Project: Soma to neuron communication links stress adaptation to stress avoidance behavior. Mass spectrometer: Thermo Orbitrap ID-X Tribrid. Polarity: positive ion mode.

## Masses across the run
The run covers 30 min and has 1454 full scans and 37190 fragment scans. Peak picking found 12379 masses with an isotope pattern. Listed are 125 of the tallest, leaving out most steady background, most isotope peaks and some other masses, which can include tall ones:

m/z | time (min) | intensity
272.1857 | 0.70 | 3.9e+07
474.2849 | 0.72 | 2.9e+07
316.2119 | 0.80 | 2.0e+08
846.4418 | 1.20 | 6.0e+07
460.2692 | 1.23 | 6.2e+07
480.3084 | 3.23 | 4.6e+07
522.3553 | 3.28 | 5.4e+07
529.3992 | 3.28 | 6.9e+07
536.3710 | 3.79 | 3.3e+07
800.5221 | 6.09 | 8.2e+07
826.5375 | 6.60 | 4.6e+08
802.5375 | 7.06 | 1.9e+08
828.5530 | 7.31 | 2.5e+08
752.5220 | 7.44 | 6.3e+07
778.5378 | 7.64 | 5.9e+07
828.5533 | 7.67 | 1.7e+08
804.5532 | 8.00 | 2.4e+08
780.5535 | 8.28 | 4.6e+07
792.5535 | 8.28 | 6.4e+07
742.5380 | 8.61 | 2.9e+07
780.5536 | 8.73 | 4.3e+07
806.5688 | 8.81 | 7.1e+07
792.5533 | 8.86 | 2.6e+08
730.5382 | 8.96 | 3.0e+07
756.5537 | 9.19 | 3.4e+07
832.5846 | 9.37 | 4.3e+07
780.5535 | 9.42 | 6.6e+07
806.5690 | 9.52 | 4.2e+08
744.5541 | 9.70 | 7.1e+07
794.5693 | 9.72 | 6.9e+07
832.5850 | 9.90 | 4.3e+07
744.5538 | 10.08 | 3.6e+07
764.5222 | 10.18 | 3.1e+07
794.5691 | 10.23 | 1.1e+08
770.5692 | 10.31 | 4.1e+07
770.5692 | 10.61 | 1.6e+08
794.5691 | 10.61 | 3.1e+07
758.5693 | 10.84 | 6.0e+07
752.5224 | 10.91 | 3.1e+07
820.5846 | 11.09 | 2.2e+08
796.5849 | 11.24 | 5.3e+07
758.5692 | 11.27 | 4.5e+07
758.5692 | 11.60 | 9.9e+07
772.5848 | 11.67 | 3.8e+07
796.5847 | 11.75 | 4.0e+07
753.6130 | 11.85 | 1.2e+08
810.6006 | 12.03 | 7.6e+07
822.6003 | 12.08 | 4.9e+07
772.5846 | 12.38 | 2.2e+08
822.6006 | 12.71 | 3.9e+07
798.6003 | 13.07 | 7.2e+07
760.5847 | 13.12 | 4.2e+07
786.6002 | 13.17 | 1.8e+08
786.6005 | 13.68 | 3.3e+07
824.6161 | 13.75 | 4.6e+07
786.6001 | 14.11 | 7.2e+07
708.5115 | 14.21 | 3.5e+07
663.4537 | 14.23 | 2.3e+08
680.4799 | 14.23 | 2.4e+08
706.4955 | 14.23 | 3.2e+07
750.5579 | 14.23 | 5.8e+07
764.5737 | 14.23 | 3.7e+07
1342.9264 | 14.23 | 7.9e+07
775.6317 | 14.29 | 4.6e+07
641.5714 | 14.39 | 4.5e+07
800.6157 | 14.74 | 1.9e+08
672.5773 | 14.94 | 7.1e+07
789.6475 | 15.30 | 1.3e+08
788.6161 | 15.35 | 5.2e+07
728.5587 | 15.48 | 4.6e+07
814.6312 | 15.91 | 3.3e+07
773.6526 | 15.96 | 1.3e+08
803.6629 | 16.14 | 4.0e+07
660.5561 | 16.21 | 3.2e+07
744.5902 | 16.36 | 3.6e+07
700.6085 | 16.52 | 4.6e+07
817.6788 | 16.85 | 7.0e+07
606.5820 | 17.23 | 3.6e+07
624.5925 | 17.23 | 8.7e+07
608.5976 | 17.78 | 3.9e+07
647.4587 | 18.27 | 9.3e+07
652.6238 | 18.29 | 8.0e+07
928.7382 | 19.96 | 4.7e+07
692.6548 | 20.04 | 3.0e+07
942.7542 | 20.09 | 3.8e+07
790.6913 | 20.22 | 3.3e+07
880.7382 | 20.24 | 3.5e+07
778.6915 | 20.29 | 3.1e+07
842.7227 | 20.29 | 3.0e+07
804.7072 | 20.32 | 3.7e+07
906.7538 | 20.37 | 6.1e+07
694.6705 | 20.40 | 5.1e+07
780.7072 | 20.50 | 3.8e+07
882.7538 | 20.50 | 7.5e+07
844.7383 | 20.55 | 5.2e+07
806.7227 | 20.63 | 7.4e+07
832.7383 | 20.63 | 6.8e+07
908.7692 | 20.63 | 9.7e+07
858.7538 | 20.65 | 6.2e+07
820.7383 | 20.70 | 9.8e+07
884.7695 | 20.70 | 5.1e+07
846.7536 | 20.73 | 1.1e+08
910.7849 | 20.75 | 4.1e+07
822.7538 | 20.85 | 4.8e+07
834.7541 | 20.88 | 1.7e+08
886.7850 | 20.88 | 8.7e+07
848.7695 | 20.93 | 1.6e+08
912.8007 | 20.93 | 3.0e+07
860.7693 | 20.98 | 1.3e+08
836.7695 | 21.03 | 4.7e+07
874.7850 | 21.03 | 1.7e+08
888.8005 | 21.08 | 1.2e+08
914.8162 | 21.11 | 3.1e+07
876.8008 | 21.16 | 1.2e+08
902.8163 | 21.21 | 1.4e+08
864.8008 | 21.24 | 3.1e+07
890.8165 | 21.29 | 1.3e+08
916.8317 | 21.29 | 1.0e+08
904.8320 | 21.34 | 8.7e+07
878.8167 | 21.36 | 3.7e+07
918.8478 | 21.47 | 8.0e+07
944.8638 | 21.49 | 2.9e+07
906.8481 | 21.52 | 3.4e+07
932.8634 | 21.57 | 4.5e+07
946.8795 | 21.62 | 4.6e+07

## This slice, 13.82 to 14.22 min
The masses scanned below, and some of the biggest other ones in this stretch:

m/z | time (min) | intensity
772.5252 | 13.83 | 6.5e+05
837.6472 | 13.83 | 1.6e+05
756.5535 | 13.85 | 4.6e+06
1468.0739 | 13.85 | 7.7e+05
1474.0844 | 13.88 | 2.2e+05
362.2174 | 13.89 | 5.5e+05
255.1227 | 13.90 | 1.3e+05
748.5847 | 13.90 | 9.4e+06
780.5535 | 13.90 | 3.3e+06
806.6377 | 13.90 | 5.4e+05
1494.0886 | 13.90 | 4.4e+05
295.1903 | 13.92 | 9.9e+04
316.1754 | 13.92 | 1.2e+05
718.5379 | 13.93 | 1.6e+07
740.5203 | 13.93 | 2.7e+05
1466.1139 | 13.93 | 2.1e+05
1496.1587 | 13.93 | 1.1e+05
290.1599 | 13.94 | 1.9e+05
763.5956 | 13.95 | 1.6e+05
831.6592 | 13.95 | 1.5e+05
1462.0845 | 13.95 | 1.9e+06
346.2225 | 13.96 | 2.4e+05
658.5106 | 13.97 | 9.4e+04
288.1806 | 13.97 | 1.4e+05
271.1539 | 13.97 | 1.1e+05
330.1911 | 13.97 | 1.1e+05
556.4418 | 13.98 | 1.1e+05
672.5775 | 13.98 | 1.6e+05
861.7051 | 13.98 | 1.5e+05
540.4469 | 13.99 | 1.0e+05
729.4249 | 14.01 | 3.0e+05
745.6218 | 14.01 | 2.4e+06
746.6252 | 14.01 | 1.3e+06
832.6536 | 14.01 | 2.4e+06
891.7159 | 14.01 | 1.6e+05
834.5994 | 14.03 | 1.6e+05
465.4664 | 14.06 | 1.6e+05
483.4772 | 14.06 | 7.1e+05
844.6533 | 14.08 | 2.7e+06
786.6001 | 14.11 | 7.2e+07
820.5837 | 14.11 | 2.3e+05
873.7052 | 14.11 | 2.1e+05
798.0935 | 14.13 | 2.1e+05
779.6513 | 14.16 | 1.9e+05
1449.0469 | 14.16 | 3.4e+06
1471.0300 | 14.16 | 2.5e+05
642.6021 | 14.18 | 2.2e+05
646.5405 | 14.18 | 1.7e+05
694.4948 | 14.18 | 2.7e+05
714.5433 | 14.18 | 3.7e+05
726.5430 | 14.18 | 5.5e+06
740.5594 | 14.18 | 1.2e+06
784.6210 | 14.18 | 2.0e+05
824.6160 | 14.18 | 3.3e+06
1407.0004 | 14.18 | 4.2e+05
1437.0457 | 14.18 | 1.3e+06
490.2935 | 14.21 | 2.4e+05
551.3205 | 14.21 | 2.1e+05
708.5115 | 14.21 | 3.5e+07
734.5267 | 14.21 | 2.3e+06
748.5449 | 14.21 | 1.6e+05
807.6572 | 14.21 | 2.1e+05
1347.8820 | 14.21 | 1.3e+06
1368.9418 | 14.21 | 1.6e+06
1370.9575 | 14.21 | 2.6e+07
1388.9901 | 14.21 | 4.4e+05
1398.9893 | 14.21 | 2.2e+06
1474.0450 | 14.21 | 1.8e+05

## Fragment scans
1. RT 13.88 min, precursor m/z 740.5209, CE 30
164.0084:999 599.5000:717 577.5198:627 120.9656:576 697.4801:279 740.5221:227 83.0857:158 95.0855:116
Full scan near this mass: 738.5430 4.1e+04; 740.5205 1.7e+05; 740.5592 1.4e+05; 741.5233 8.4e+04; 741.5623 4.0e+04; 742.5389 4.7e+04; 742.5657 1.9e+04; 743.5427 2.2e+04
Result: Ion C39H76NNaO8P+, likely [M+Na]+ of C39H76NO8P; structure open. Estimated probability 0.87.
Peak assignments:
- 83.0857: C6H11+
- 95.0855: C7H11+
- 164.0084: C2H8NNaO4P+
- 599.5000: C37H68NaO4+ (loss of C2H8NO4P)
- 740.5221: C39H76NNaO8P+ (precursor)

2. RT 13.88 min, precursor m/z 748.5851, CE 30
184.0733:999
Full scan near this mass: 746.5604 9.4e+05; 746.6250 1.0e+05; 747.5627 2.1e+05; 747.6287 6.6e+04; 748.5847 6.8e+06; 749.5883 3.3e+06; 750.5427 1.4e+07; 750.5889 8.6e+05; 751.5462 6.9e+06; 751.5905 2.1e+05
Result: Ion C41H83NO8P+, likely [M+H]+ of C41H82NO8P; structure open. Estimated probability 0.99.
Peak assignments:
- 184.0733: C5H15NO4P+

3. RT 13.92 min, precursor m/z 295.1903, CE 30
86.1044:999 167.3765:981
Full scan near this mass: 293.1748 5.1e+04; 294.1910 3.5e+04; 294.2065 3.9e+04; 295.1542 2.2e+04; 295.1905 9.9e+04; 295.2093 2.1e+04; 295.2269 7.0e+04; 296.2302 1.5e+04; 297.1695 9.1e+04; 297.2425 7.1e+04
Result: Ion formula probably C17H27O4+. This scan alone may not settle the call. Much of the strong signal is not assigned to this ion. The spectrum may be mixed.

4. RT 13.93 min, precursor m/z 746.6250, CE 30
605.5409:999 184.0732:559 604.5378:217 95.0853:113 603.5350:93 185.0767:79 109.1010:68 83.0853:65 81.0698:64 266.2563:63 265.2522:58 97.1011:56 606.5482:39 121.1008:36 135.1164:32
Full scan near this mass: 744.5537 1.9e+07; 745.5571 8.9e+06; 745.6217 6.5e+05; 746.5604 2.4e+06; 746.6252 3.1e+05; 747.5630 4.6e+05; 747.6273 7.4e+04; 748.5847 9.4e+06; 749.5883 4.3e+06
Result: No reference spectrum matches. No formula scored well. By mass alone: 109.1010 C8H13+, 97.1011 C7H13+, 95.0853 C7H11+, 83.0853 C6H11+, 81.0698 C6H9+. The spectrum may be mixed.

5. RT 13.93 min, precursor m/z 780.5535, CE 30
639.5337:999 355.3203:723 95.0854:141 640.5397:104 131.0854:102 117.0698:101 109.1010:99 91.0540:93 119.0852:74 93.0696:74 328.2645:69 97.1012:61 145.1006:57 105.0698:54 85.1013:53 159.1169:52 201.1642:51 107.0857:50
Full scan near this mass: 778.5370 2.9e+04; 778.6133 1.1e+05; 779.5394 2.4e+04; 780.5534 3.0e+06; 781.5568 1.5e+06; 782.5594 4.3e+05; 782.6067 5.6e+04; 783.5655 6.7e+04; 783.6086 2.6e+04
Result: phosphatidylethanolamine; PE 39:5; C44H78NO8P; [M+H]+.
Peak assignments:
- 85.1013: C6H13+
- 91.0540: C7H7+
- 93.0696: C7H9+
- 95.0854: C7H11+
- 97.1012: C7H13+
- 105.0698: C8H9+
- 107.0857: C8H11+
- 109.1010: C8H13+
- 117.0698: C9H9+
- 119.0852: C9H11+
- 131.0854: C10H11+
- 145.1006: C11H13+
- 159.1169: C12H15+
- 201.1642: C15H21+
- 355.3203: C22H43O3+
- 639.5337: C42H71O4+ (loss of C2H8NO4P)

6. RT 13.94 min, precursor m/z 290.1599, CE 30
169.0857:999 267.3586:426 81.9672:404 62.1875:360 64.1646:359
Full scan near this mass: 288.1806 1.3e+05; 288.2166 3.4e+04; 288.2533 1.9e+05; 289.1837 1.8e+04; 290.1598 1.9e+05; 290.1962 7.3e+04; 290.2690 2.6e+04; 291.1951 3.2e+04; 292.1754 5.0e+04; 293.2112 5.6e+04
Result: Ion formula C13H24NO6+; adduct and structure open. This scan alone may not settle the call. Much of the strong signal is not assigned to this ion.

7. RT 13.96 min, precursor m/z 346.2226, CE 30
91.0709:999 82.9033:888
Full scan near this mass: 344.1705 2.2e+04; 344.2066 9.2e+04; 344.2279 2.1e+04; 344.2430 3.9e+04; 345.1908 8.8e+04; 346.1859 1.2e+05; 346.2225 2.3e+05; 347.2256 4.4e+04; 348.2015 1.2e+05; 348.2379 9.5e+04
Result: Ion formula probably C17H32NO6+. This scan alone may not settle the call. Much of the strong signal is not assigned to this ion.

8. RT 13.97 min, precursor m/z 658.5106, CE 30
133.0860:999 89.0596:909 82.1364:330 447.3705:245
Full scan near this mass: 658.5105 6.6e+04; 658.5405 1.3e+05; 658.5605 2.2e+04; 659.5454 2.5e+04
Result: Ion C33H72NO11+, likely [M+NH4]+ of C33H68O11; structure open. Estimated probability 0.87. Class: Organooxygen compounds. This scan alone may not settle the call. The spectrum may be mixed.
Peak assignments:
- 89.0596: C4H9O2+
- 133.0860: C6H13O3+

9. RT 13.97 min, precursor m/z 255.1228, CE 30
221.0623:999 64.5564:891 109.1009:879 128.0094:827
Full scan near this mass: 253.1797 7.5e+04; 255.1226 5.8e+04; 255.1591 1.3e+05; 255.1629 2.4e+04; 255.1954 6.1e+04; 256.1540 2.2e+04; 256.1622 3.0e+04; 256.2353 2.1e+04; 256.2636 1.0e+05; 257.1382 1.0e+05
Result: Ion formula probably C13H19O5+. This scan alone may not settle the call. Much of the strong signal is not assigned to this ion. The spectrum may be mixed.

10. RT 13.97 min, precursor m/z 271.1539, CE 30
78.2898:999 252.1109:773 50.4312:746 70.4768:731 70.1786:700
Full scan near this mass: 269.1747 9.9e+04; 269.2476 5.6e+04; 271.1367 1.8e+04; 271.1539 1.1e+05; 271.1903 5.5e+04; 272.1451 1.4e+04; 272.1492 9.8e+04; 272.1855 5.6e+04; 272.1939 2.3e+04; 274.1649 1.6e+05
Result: Ion formula probably C14H23O5+. This ion alone may not settle the call. Much of the strong signal is not assigned to this ion.

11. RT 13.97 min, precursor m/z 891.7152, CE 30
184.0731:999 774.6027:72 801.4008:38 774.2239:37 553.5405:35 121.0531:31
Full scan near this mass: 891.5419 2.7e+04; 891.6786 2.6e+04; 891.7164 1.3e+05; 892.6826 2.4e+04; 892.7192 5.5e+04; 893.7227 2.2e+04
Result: Tentatively the lipid PS O-43:1 (C49H96NO9P, [M+NH4]+). Estimated probability 0.55.
Peak assignments:
- 184.0731: C5H15NO4P+

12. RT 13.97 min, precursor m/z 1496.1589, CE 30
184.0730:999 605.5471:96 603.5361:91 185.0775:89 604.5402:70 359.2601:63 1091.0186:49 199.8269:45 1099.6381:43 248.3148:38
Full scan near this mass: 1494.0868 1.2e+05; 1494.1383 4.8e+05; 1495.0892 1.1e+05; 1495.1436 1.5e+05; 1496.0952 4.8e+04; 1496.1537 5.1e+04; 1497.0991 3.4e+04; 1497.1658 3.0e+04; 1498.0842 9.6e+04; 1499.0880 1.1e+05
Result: Appears at about the same time as scan 2, and together they fit one molecule, C41H82NO8P, as [M+H]+ there and [2M+H]+ here. Probably PC 33:0, C41H82NO8P, as [2M+H]+. This ion alone may not settle the call. Estimated probability 0.83.
Peak assignments:
- 184.0730: C5H15NO4P+
- 1091.0186: C69H137NO5P+

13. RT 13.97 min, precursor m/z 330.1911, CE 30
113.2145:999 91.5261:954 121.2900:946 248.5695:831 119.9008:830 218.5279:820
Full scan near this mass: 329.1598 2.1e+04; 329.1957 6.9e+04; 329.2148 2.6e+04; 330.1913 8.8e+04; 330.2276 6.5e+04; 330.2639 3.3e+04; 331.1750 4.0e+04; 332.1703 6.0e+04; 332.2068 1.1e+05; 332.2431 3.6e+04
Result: Ion formula probably C16H28NO6+. This scan alone may not settle the call. Much of the strong signal is not assigned to this ion. The spectrum may be mixed.

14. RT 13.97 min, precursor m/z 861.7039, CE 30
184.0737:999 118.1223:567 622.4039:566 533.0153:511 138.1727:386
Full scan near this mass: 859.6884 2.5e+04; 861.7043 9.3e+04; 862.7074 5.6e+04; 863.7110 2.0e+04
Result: Probably PC 40:1, C48H94NO8P, as [M+NH4]+. This scan alone may not settle the call. Estimated probability 0.77.
Peak assignments:
- 118.1223: C6H16NO+
- 184.0737: C5H15NO4P+

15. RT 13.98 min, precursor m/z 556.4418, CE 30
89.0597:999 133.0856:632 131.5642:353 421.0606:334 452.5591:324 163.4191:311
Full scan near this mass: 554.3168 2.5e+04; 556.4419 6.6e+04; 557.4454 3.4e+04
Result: Ion formula probably C28H62NO9+. Estimated probability 0.66.
Candidates for C28H58O9 [M+NH4]+, with the chance of each:
- 41% Octaethylene glycol monododecyl ether, CCCCCCCCCCCCOCCOCCOCCOCCOCCOCCOCCOCCO
- 3% CCCCCCOCCOCCOCCOCCOCCOCCOCCOCCOCCCCCC
- 56% other
Peak assignments:
- 89.0597: C4H9O2+
- 133.0856: C6H13O3+

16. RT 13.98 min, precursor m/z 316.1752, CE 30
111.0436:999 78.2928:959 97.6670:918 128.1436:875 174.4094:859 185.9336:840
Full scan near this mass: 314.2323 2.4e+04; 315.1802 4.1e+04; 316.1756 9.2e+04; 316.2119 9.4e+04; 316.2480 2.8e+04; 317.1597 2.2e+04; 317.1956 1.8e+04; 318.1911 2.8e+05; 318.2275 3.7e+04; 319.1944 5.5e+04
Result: Ion formula probably C15H26NO6+. This scan alone may not settle the call. Much of the strong signal is not assigned to this ion. The spectrum may be mixed.

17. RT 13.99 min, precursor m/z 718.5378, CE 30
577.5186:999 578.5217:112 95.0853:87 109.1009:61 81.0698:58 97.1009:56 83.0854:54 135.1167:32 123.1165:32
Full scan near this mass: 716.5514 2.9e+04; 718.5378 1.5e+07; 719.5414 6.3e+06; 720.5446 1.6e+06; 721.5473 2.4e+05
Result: [M+H]+ of PE 34:1, C39H76NO8P (rule-based lipid annotation).
Peak assignments:
- 81.0698: C6H9+
- 83.0854: C6H11+
- 95.0853: C7H11+
- 97.1009: C7H13+
- 109.1009: C8H13+
- 577.5186: C37H69O4+ (loss of C2H8NO4P)

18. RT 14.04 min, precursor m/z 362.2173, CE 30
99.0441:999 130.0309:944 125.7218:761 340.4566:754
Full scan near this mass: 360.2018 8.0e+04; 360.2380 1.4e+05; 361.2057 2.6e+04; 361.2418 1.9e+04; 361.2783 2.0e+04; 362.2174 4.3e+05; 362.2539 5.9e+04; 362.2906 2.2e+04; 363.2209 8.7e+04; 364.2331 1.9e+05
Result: Ion formula C17H32NO7+; adduct and structure open. This scan alone may not settle the call. Much of the strong signal is not assigned to this ion.

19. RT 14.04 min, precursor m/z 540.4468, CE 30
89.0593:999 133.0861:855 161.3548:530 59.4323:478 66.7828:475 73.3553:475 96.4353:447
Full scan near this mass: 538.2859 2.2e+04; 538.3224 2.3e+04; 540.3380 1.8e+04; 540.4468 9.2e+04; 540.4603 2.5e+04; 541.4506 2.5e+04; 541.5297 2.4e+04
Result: Ion formula probably C28H62NO8+. Much of the strong signal is not assigned to this ion.

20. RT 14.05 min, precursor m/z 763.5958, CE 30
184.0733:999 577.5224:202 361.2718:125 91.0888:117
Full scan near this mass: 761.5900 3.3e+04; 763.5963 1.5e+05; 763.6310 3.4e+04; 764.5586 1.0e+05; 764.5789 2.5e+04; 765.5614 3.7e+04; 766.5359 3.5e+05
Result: Tentatively the lipid PC 33:1 (C41H80NO8P, [M+NH4]+). Estimated probability 0.64.
Peak assignments:
- 184.0733: C5H15NO4P+
- 577.5224: C40H67NO+•

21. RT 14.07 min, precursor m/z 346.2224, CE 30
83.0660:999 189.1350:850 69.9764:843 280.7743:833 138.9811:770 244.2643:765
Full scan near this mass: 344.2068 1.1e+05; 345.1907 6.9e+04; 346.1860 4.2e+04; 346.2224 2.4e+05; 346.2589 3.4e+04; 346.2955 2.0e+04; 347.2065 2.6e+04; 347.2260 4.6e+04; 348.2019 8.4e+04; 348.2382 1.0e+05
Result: Ion formula probably C17H32NO6+. This scan alone may not settle the call. Much of the strong signal is not assigned to this ion.

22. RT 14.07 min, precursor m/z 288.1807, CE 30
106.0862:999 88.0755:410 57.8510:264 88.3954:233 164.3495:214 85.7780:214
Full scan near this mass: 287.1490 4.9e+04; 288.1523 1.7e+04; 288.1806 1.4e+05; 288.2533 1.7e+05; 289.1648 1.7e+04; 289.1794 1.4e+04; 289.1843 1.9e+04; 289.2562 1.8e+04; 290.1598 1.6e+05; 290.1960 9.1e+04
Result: Ion formula C14H26NO5+; adduct and structure open. Estimated probability 0.98. The spectrum may be mixed.
Peak assignments:
- 88.0755: C4H10NO+
- 106.0862: C4H12NO2+ (loss of C10H14O3)

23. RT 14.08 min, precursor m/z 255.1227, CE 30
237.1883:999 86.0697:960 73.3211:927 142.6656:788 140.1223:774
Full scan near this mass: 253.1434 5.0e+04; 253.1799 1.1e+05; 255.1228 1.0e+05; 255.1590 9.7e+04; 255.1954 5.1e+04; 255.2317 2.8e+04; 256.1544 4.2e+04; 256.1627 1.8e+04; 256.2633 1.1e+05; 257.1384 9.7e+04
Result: Ion formula probably C13H19O5+. This ion alone may not settle the call. Much of the strong signal is not assigned to this ion. The spectrum may be mixed.

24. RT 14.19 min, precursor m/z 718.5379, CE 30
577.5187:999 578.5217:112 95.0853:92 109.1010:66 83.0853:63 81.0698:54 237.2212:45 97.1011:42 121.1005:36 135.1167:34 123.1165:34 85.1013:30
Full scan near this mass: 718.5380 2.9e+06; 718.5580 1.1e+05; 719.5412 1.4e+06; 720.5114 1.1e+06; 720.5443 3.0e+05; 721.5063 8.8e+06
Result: Level 3: PE 34:1 | C39H76NO8P | [M+H]+.
Peak assignments:
- 81.0698: C6H9+
- 83.0853: C6H11+
- 95.0853: C7H11+
- 97.1011: C7H13+
- 109.1010: C8H13+
- 237.2212: C16H29O+
- 577.5187: C37H69O4+ (loss of C2H8NO4P)

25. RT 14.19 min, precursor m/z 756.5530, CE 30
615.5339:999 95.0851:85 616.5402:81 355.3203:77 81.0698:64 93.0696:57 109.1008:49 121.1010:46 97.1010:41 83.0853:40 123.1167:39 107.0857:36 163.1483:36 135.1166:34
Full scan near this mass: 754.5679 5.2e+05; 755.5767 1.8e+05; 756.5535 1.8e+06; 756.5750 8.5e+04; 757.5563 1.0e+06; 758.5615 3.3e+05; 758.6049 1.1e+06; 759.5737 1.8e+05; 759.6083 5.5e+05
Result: phosphatidylethanolamine; PE 37:3; C42H78NO8P; [M+H]+.
Peak assignments:
- 81.0698: C6H9+
- 83.0853: C6H11+
- 93.0696: C7H9+
- 95.0851: C7H11+
- 97.1010: C7H13+
- 109.1008: C8H13+
- 121.1010: C9H13+
- 355.3203: C22H43O3+
- 615.5339: C40H71O4+ (loss of C2H8NO4P)

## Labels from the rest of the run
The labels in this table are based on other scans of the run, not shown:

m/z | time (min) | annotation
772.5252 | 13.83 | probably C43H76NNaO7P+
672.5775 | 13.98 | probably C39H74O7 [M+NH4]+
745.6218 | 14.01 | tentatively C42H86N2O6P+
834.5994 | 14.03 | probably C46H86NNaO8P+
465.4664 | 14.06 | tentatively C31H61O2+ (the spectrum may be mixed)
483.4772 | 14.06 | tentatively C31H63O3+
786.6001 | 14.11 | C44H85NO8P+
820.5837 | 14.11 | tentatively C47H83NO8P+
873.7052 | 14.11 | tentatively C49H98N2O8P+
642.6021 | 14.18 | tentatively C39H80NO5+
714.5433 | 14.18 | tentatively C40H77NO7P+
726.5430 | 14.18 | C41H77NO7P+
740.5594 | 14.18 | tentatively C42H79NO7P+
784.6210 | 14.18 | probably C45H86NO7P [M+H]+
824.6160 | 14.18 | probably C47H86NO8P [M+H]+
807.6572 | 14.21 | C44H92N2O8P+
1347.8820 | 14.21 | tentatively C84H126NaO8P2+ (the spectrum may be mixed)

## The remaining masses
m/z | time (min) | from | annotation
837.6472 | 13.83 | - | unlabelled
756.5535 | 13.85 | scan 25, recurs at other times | PE 37:3, C42H78NO8P [M+H]+ (perhaps background, or a peak's tail)
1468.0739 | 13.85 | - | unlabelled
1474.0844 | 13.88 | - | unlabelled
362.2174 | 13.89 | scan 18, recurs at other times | probably C17H32NO7+ (the spectrum may be mixed) (perhaps background, or a peak's tail)
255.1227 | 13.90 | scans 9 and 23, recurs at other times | tentatively C13H19O5+ (the spectrum may be mixed) (perhaps background, or a peak's tail)
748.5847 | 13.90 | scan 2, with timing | probably [M+H]+ of the molecule that gives 1496.1587 (likely PC 33:0)
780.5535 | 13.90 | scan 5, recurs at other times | PE 39:5, C44H78NO8P [M+H]+ (perhaps background, or a peak's tail)
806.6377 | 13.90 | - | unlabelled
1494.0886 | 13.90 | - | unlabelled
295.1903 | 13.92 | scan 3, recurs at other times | tentatively C17H27O4+ (the spectrum may be mixed) (perhaps background, or a peak's tail)
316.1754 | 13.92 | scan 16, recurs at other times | tentatively C15H26NO6+ (the spectrum may be mixed) (perhaps background, or a peak's tail)
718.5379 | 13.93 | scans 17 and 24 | PE 34:1, C39H76NO8P [M+H]+
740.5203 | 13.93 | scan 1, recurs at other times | probably C39H76NO8P [M+Na]+ (perhaps background, or a peak's tail)
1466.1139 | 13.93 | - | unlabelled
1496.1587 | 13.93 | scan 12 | likely PC 33:0, C41H82NO8P [2M+H]+
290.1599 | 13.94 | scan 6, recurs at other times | probably C13H24NO6+ (the spectrum may be mixed) (perhaps background, or a peak's tail)
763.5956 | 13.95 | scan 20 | tentatively PC 33:1, C41H80NO8P [M+NH4]+
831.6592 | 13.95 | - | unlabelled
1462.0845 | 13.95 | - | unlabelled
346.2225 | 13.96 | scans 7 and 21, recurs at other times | tentatively C17H32NO6+ (the spectrum may be mixed) (perhaps background, or a peak's tail)
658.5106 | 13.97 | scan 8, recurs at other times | probably C33H68O11 [M+NH4]+ (the spectrum may be mixed) (perhaps background, or a peak's tail)
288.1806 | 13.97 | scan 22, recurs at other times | C14H26NO5+ (the spectrum may be mixed) (perhaps background, or a peak's tail)
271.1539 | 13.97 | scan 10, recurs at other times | tentatively C14H23O5+ (the spectrum may be mixed) (perhaps background, or a peak's tail)
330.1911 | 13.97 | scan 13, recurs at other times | tentatively C16H28NO6+ (the spectrum may be mixed) (perhaps background, or a peak's tail)
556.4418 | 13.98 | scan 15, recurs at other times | tentatively C28H62NO9+ (perhaps background, or a peak's tail)
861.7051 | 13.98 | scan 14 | likely PC 40:1, C48H94NO8P [M+NH4]+
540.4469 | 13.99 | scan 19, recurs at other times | tentatively C28H62NO8+ (the spectrum may be mixed) (perhaps background, or a peak's tail)
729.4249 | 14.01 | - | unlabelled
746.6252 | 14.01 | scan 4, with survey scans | probably an isotope peak of 745.6218
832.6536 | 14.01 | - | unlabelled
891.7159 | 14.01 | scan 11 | tentatively PS O-43:1, C49H96NO9P [M+NH4]+
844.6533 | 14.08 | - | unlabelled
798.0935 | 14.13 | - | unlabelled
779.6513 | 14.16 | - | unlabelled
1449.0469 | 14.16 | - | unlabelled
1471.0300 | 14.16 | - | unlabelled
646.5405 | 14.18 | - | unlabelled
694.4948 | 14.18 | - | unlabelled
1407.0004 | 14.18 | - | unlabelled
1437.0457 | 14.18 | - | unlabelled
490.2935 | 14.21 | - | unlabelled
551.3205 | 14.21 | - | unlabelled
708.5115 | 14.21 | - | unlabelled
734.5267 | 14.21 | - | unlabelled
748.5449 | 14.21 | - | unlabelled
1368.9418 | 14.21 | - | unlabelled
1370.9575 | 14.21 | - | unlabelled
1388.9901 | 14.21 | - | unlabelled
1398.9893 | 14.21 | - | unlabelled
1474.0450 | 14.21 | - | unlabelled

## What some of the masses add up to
- At 13.93 min, 2 masses probably come from one molecule, likely PC 33:0 (C41H82NO8P): 1496.1587 [2M+H]+ and 748.5847 [M+H]+.